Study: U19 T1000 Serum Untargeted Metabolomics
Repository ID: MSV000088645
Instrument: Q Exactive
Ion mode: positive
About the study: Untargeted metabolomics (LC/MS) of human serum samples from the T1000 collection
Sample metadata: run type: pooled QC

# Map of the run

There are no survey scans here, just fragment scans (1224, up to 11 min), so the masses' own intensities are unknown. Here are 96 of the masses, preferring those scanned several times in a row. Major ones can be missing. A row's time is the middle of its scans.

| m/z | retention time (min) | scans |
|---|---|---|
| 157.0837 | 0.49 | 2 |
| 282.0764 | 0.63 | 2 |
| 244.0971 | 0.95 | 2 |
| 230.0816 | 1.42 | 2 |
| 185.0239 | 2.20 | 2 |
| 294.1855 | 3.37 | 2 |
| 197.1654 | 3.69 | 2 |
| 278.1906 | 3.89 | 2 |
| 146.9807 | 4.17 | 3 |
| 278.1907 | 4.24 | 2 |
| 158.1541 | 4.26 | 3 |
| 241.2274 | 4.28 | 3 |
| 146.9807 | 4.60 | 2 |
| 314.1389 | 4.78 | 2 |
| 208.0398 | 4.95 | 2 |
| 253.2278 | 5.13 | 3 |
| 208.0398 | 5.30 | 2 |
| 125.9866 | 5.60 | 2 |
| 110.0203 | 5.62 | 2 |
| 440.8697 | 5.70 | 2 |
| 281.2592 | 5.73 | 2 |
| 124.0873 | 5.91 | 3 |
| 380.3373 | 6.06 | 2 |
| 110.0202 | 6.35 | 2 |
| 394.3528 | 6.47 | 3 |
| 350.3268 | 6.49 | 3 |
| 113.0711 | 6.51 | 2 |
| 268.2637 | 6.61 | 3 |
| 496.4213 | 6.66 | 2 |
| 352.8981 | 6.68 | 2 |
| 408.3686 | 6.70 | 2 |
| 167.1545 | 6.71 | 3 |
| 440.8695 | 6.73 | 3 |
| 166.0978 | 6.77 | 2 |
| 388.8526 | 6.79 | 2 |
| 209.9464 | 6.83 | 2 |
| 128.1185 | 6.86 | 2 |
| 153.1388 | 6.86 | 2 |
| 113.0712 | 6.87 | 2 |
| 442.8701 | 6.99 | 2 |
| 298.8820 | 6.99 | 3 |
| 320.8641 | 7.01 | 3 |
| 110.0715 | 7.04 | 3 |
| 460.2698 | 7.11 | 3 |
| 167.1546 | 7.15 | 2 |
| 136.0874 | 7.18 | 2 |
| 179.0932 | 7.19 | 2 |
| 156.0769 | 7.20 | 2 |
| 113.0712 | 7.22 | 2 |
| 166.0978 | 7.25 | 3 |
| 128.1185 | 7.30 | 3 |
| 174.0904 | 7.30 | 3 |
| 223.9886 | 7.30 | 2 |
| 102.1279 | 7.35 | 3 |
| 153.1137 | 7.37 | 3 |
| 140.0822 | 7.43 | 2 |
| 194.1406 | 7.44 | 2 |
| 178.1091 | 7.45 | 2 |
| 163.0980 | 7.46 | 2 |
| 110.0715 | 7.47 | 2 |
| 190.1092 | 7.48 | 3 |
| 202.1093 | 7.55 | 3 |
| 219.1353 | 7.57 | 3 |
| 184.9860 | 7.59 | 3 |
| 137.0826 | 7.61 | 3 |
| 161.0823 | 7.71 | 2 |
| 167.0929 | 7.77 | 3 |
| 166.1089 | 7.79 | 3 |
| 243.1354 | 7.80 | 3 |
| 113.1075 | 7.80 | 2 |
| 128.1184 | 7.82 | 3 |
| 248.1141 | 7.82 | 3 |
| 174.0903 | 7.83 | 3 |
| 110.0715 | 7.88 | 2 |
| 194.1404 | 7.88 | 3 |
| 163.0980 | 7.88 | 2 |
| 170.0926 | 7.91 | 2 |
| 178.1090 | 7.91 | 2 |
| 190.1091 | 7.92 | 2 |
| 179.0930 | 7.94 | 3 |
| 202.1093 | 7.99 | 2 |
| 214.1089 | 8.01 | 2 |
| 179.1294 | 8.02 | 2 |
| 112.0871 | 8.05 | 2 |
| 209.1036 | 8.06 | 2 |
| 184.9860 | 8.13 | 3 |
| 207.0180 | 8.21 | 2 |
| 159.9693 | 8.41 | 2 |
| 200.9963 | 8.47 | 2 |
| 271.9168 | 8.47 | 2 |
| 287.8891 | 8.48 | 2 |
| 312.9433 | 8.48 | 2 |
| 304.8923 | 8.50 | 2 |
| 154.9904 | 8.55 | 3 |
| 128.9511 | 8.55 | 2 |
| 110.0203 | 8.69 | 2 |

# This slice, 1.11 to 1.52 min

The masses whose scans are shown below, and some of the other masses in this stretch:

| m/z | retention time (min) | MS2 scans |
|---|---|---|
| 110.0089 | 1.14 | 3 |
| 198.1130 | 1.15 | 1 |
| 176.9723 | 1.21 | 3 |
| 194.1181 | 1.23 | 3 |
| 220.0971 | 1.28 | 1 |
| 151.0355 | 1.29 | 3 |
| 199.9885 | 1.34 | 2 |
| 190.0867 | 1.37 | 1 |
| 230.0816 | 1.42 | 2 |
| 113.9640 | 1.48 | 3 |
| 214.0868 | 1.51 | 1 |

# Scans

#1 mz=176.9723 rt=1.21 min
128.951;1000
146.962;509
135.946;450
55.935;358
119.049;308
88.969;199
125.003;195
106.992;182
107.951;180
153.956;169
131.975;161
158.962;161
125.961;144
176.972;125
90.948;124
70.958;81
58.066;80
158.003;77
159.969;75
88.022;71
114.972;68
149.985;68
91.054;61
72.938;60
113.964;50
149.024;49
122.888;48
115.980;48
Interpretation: Likely inorganic or metal-containing ion.

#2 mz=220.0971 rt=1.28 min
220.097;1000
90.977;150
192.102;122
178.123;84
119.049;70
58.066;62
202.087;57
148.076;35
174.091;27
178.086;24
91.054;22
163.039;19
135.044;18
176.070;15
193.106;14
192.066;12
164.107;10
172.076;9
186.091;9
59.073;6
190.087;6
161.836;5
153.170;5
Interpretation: The ion is C12H14NO3+.
Peak formulas, by exact mass: m/z 58.066 C3H8N+ | m/z 91.054 C7H7+ | m/z 119.049 C8H7O+ | m/z 135.044 C8H7O2+ (loss of C4H7NO) | m/z 148.076 C9H10NO+ (loss of C3H4O2) | m/z 163.039 C9H7O3+ (loss of C3H7N) | m/z 164.107 C10H14NO+ (loss of C2O2) | m/z 172.076 C11H10NO+ (loss of CH4O2) | m/z 174.091 C11H12NO+ (loss of CH2O2) | m/z 176.070 C10H10NO2+ (loss of C2H4O) | m/z 178.086 C10H12NO2+ (loss of C2H2O) | m/z 192.066 C10H10NO3+ (loss of C2H4) | m/z 192.102 C11H14NO2+ (loss of CO) | m/z 202.087 C12H12NO2+ (loss of H2O) | m/z 220.097 C12H14NO3+ precursor

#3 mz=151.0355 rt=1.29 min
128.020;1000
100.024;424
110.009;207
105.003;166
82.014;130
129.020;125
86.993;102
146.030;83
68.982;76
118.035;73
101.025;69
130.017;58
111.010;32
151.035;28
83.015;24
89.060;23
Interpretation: Probably not a sample metabolite as such: magnesium adduct ion, MgC5H7N2O2+.

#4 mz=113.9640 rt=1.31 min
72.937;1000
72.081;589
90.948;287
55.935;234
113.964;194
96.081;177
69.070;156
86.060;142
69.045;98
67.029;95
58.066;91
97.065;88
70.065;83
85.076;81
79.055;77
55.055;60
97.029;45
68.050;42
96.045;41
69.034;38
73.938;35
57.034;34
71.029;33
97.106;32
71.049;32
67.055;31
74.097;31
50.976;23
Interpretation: Probably not a sample metabolite as such: iron adduct ion, FeC2H4NO+. A better scan would help confirm this.

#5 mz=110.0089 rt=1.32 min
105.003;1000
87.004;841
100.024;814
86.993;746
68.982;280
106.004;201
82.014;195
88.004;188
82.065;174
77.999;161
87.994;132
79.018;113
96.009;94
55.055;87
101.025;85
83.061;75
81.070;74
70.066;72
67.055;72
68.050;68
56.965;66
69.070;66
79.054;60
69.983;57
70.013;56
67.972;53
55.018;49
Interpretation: Probably not a sample metabolite as such: magnesium adduct ion, MgC3H4NO2+.

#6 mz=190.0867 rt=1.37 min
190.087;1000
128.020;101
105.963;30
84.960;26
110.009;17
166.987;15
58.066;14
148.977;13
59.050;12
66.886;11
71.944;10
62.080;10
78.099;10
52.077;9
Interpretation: Ion formula probably C11H12NO2+.

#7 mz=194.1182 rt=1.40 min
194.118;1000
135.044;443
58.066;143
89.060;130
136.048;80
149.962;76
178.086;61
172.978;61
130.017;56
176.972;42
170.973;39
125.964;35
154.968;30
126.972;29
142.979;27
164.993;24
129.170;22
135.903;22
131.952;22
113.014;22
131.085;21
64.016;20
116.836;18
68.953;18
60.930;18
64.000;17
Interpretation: Ion formula probably C11H16NO2+.
Peak formulas, by exact mass: m/z 58.066 C3H8N+ | m/z 131.085 C10H11+ (loss of CH5NO2) | m/z 135.044 C8H7O2+ (loss of C3H9N) | m/z 178.086 C10H12NO2+ (loss of CH4) | m/z 194.118 C11H16NO2+ precursor
Possible structures for C11H16NO2 [M]+ (probability): 39% (3-carboxyphenyl)methyl-trimethylazanium, C[N+](C)(C)Cc1cccc(C(=O)O)c1 | 5% (4-carboxyphenyl)methyl-trimethylazanium, C[N+](C)(C)Cc1ccc(C(=O)O)cc1 | 56% something else

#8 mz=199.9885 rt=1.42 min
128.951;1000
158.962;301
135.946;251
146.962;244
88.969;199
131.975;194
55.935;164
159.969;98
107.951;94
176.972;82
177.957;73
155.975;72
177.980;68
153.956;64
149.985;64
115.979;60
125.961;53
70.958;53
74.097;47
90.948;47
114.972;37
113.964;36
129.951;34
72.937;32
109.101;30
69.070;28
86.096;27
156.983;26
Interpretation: Likely inorganic or metal-containing ion.

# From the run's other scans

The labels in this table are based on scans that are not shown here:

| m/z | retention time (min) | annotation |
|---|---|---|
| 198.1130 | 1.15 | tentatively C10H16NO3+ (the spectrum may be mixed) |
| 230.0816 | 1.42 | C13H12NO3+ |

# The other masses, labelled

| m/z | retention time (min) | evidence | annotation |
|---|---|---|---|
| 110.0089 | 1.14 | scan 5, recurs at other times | probably a magnesium adduct ion (perhaps background, or a peak's tail) |
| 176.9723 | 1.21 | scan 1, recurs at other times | probably an inorganic or metal-containing ion (perhaps background, or a peak's tail) |
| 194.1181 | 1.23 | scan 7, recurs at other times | tentatively C11H16NO2+ (perhaps background, or a peak's tail) |
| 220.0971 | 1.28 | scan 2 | C12H14NO3+ |
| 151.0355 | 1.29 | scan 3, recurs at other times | probably a magnesium adduct ion (perhaps background, or a peak's tail) |
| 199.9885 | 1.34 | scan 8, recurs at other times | probably an inorganic or metal-containing ion (perhaps background, or a peak's tail) |
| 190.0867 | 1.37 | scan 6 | tentatively C11H12NO2+ |
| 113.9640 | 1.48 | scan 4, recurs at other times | probably an iron adduct ion (perhaps background, or a peak's tail) |
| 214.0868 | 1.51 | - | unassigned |